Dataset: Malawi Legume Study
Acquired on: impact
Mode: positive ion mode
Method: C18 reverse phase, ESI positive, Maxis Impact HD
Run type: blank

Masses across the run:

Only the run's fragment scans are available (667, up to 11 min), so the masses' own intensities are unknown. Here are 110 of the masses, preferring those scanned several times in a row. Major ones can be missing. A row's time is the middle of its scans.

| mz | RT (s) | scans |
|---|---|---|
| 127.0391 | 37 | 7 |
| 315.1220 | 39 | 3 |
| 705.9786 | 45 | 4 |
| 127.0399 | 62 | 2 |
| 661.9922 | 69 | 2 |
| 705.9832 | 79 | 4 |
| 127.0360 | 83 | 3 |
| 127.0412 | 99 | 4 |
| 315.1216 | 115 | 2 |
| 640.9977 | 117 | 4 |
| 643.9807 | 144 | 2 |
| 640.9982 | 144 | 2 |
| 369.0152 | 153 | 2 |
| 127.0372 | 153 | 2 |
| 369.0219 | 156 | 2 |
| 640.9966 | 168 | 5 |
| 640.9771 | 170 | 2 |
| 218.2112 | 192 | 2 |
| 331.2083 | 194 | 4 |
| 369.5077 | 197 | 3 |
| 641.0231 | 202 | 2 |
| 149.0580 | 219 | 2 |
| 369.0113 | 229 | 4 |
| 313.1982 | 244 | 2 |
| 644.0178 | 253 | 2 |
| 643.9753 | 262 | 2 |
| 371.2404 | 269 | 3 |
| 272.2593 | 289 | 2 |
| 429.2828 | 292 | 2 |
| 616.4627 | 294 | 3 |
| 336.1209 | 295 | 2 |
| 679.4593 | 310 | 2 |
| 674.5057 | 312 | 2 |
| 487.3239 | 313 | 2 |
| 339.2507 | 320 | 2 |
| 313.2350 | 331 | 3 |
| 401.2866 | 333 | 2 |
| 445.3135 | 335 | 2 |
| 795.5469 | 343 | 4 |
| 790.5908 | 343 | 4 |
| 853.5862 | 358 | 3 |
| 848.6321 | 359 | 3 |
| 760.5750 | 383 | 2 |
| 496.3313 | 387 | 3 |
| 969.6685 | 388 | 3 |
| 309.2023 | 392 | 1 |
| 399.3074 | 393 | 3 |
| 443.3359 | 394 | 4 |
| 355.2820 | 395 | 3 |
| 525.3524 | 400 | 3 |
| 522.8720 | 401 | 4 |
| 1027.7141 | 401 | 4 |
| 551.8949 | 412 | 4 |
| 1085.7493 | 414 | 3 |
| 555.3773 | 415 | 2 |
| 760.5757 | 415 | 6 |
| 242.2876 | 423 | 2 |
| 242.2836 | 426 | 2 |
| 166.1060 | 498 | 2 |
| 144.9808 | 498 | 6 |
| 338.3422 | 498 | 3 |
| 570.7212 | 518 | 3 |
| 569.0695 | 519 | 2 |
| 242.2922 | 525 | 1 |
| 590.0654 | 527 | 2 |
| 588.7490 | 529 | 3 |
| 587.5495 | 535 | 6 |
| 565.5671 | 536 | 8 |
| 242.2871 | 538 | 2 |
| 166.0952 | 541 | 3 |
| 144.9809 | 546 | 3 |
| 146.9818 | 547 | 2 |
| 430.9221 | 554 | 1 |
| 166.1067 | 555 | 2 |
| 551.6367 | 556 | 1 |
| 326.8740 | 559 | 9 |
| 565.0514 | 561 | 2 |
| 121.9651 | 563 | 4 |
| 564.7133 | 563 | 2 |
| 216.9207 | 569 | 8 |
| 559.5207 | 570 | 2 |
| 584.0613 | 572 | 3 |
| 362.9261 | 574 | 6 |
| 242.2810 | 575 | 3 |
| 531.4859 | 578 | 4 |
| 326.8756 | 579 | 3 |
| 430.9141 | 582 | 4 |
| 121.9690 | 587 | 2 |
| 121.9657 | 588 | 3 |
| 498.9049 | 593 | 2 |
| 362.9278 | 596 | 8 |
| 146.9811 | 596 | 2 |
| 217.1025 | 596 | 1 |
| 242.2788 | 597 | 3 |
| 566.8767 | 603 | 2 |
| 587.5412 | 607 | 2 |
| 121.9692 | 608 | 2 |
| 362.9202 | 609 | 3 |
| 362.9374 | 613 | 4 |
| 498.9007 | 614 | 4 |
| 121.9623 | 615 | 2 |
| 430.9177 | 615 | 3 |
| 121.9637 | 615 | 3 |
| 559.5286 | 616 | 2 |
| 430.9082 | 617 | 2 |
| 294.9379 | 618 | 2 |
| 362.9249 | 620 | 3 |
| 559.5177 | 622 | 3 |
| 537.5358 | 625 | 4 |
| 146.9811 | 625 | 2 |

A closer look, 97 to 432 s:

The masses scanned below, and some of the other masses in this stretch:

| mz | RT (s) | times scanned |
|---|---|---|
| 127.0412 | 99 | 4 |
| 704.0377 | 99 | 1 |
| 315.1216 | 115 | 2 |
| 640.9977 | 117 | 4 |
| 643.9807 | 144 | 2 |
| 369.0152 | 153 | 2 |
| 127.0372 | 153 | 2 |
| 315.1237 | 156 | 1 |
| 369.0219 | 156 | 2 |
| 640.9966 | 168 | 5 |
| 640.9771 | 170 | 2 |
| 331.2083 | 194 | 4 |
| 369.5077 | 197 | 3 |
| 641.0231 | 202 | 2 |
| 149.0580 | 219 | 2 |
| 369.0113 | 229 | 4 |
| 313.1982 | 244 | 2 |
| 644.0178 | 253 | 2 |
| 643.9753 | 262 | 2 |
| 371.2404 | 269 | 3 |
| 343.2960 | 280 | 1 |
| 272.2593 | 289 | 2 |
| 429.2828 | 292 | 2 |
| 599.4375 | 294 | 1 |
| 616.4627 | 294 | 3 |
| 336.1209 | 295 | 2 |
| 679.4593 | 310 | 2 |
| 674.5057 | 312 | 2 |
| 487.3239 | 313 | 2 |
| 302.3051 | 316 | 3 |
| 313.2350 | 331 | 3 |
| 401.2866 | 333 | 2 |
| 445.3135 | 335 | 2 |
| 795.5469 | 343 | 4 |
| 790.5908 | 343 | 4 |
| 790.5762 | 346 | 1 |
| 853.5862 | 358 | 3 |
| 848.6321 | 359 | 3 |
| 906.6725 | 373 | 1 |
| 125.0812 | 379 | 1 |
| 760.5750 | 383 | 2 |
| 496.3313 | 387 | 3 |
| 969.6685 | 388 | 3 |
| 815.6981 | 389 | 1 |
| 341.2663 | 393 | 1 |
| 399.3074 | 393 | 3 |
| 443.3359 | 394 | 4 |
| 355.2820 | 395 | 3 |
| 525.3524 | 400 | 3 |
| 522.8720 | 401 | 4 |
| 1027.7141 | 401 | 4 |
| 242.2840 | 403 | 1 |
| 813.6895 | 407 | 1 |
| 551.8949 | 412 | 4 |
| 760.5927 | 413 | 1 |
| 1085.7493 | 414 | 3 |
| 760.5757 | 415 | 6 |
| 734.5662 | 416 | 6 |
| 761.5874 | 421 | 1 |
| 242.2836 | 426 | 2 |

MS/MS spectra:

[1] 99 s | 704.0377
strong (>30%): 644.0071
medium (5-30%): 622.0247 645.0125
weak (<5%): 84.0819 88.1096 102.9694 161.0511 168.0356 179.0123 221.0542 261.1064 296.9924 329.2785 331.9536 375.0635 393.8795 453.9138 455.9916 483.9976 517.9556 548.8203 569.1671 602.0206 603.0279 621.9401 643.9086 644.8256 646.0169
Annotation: Ion C18H21F3N3O21S+; neutral C18H20F3N3O21S, RDBE 9; structure open.

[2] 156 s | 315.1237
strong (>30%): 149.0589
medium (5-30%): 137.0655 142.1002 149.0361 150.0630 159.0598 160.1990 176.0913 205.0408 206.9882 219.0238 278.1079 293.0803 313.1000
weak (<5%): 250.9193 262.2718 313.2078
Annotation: Ion formula probably C18H19O5+.
Peaks: 149.0589 C9H9O2+

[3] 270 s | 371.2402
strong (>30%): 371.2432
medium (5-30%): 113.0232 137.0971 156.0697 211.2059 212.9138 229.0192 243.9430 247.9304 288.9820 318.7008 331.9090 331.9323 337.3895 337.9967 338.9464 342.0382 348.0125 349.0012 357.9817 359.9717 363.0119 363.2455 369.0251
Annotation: Fragments with one fitting formula: 137.0971 C9H13O+, 113.0232 C5H5O3+.

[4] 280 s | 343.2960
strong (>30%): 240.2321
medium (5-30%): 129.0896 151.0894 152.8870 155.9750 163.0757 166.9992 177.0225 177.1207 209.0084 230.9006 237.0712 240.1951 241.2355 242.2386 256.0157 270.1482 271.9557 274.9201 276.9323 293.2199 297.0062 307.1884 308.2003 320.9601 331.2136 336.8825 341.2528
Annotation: The ion is C19H39N2O3+. Class: Carboxylic acids and derivatives.
Peaks: 240.2321 C15H30NO+; 240.1951 C14H26NO2+; 163.0757 C10H11O2+

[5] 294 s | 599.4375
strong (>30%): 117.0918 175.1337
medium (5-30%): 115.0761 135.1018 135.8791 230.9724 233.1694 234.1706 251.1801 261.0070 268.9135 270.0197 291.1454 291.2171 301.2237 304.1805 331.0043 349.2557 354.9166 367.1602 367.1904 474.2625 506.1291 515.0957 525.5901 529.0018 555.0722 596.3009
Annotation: [M+H]+ of C30H62O11; best candidate, uncertain: PPG (10), CC(O)COC(C)COC(C)COC(C)COC(C)COC(C)COC(C)COC(C)COC(C)COC(C)CO. Class: Organooxygen compounds.
Structure candidates for C30H62O11 [M+H]+, most likely first: PPG (10), CC(O)COC(C)COC(C)COC(C)COC(C)COC(C)COC(C)COC(C)COC(C)COC(C)CO (54%); CC(O)COC(C)COC(C)COC(C)COC(C)COCC(C)OCC(C)OCC(C)OCC(C)OCC(C)O (19%); none of these (27%)
Peaks: 291.2171 C15H31O5+; 291.1454 C13H23O7+; 251.1801 C19H23+; 175.1337 C9H19O3+; 135.1018 C6H15O3+; 117.0918 C6H13O2+; 115.0761 C6H11O2+

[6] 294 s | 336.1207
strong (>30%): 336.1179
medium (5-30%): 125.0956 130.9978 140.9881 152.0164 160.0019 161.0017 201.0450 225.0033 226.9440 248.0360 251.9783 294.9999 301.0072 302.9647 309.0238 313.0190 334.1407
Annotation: The ion is C18H19NNaO4+. This ion alone may not settle the call.

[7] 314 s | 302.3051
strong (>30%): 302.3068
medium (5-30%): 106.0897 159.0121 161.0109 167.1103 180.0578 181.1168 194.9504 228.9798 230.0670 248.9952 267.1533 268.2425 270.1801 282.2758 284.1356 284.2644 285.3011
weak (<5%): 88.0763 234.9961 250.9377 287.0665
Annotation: Ion formula probably C18H40NO2+. A better scan would help confirm this.

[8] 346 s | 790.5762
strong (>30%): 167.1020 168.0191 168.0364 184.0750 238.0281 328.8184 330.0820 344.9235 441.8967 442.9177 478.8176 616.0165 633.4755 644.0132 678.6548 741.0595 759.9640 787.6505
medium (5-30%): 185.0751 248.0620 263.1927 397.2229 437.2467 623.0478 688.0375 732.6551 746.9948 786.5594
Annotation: ether phosphatidylcholine; PC O-38:7; C46H80NO7P; [M+H]+.
Peaks: 437.2467 C24H38O5P+; 184.0750 C12H10NO+

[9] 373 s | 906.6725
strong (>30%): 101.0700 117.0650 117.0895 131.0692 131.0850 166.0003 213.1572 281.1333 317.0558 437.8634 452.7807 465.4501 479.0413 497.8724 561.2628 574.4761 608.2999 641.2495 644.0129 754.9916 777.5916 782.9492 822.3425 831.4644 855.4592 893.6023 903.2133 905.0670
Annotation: Ion formula probably C45H96NO16+. This ion alone may not settle the call. Some main peaks are unassigned, so the spectrum may be mixed.

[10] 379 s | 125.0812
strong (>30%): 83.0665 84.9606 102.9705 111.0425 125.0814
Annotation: Ion formula probably C5H9N4+. A better scan would help confirm this.

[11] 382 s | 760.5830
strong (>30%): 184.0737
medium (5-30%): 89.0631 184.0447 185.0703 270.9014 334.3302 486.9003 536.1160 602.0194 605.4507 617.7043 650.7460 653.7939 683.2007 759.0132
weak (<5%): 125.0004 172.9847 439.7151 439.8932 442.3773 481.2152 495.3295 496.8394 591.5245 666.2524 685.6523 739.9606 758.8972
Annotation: [M+H]+ of PC 34:1, C42H82NO8P (rule-based lipid annotation).
Peaks: 605.4507 C33H66O7P+; 184.0737 C5H15NO4P+; 172.9847 C2H6O7P+; 125.0004 C2H6O4P+

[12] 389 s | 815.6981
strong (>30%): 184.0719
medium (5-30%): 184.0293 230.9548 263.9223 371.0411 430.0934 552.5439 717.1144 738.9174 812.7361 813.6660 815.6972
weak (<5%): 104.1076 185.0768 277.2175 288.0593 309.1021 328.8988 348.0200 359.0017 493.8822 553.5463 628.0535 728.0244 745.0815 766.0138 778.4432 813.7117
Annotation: Lipid: SM 42:1;O2 (C47H95N2O6P, [M+H]+).
Peaks: 815.6972 precursor; 184.0719 C5H15NO4P+; 104.1076 C5H14NO+

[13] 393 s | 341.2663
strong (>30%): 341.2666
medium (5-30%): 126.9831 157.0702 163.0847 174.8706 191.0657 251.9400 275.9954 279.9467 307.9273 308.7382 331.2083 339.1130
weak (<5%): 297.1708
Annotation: Ion formula probably C20H37O4+. A better scan would help confirm this.

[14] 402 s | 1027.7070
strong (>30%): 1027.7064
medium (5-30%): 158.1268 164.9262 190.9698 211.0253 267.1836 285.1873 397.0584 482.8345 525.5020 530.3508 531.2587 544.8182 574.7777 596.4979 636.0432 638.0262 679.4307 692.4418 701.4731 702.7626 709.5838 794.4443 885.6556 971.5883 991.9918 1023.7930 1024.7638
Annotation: Ion formula probably C51H104NaO18+. This ion alone may not settle the call.

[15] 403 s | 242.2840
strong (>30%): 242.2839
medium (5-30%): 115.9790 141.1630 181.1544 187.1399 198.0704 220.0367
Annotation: The ion is C16H36N+.

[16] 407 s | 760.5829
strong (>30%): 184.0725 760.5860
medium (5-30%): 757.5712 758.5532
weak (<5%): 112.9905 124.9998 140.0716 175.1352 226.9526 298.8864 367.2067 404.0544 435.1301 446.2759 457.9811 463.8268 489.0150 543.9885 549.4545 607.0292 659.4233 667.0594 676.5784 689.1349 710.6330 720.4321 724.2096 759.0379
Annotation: Level 3: PC 34:1 | C42H82NO8P | [M+H]+. Only the total of carbons and double bonds is known.
Peaks: 760.5860 precursor; 184.0725 C5H15NO4P+

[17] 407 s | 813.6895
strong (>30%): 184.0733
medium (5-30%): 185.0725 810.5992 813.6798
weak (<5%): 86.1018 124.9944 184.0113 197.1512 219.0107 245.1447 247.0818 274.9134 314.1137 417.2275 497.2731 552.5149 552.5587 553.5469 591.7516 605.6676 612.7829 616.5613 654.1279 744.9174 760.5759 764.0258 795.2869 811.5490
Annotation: Lipid: SM 42:2;O2 (C47H93N2O6P, [M+H]+).
Peaks: 813.6798 precursor; 184.0733 C5H15NO4P+

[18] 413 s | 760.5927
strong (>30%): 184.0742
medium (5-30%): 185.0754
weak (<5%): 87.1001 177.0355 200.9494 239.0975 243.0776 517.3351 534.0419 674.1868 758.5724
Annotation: Likely formula C42H82NO8P ([M+H]+, ion C42H83NO8P+). Class: Glycerophospholipids. A better scan would help confirm this.
Peaks: 184.0742 C5H15NO4P+

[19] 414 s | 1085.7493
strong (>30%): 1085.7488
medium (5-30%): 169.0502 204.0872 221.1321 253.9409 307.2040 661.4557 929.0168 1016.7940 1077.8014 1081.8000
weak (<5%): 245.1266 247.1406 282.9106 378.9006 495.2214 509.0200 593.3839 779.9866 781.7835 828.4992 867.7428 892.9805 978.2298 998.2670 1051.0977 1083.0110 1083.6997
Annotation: Ion formula probably C54H110NaO19+. This ion alone may not settle the call.

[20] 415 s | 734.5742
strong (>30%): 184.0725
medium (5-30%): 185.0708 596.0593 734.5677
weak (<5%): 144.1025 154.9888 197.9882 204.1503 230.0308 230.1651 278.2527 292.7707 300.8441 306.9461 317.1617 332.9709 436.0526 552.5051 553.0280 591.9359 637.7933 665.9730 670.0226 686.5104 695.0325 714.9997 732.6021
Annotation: phosphatidylcholine; PC 32:0; C40H80NO8P; [M+H]+.
Peaks: 734.5677 precursor; 184.0725 C5H15NO4P+

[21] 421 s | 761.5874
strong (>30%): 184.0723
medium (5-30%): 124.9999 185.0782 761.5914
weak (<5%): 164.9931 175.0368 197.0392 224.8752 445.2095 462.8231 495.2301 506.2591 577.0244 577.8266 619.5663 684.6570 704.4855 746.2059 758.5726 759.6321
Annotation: Probably PC 34:1, C42H82NO8P, as [M+H]+. The selected precursor is its M+1 isotope peak.

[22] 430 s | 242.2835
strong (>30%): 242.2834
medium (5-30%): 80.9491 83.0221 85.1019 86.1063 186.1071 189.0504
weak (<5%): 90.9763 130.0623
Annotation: Ion formula probably C16H36N+.

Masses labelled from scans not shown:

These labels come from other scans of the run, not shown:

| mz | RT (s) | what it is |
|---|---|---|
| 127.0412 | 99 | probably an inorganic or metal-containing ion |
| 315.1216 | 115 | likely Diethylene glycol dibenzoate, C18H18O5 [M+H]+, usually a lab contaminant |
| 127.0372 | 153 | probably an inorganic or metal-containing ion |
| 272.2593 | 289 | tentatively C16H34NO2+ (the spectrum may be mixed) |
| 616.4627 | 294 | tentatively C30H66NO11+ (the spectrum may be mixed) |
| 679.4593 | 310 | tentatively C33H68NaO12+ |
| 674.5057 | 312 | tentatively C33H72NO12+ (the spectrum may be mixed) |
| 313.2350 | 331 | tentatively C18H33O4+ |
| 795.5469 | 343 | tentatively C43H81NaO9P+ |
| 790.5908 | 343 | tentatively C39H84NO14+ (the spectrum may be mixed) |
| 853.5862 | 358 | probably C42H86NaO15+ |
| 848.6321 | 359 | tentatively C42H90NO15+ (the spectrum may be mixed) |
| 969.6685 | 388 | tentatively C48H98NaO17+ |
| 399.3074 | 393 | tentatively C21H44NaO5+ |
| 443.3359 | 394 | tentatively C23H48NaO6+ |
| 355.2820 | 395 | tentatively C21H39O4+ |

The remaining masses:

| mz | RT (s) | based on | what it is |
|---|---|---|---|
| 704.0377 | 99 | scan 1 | C18H21F3N3O21S+ |
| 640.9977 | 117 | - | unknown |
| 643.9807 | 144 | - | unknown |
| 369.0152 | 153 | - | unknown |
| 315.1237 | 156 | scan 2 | tentatively C18H19O5+ |
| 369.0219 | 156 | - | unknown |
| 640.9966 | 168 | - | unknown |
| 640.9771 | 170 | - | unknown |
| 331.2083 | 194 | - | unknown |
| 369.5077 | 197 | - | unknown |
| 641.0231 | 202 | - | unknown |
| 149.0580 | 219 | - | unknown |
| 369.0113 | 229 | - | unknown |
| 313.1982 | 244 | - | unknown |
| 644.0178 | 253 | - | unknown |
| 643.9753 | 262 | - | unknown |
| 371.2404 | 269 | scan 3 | unknown |
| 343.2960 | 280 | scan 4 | C19H39N2O3+ |
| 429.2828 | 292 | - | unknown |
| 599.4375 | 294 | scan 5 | tentatively PPG (10), C30H62O11 [M+H]+, usually a lab contaminant |
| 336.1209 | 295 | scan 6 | probably C18H19NNaO4+ |
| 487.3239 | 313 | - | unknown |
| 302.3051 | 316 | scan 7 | tentatively C18H40NO2+ |
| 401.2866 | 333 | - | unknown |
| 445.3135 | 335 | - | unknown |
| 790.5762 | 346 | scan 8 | PC O-38:7, C46H80NO7P [M+H]+ |
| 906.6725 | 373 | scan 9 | tentatively C45H96NO16+ (the spectrum may be mixed) |
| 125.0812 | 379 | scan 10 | tentatively C5H9N4+ |
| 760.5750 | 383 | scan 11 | PC 34:1, C42H82NO8P [M+H]+ |
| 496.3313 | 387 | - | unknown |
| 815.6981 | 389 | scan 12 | SM 42:1;O2, C47H95N2O6P [M+H]+ |
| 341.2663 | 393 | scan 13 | tentatively C20H37O4+ |
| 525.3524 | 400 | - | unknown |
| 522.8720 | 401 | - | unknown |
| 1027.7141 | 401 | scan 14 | tentatively C51H104NaO18+ |
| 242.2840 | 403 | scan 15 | probably C16H36N+ |
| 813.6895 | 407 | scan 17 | SM 42:2;O2, C47H93N2O6P [M+H]+ |
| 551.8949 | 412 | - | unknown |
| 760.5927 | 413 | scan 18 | probably C42H82NO8P [M+H]+ |
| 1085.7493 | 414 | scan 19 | tentatively C54H110NaO19+ |
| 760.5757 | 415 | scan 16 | PC 34:1, C42H82NO8P [M+H]+ |
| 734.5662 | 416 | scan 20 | PC 32:0, C40H80NO8P [M+H]+ |
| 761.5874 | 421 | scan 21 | perhaps an isotope peak of C42H83NO8P+ |
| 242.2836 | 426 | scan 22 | tentatively C16H36N+ |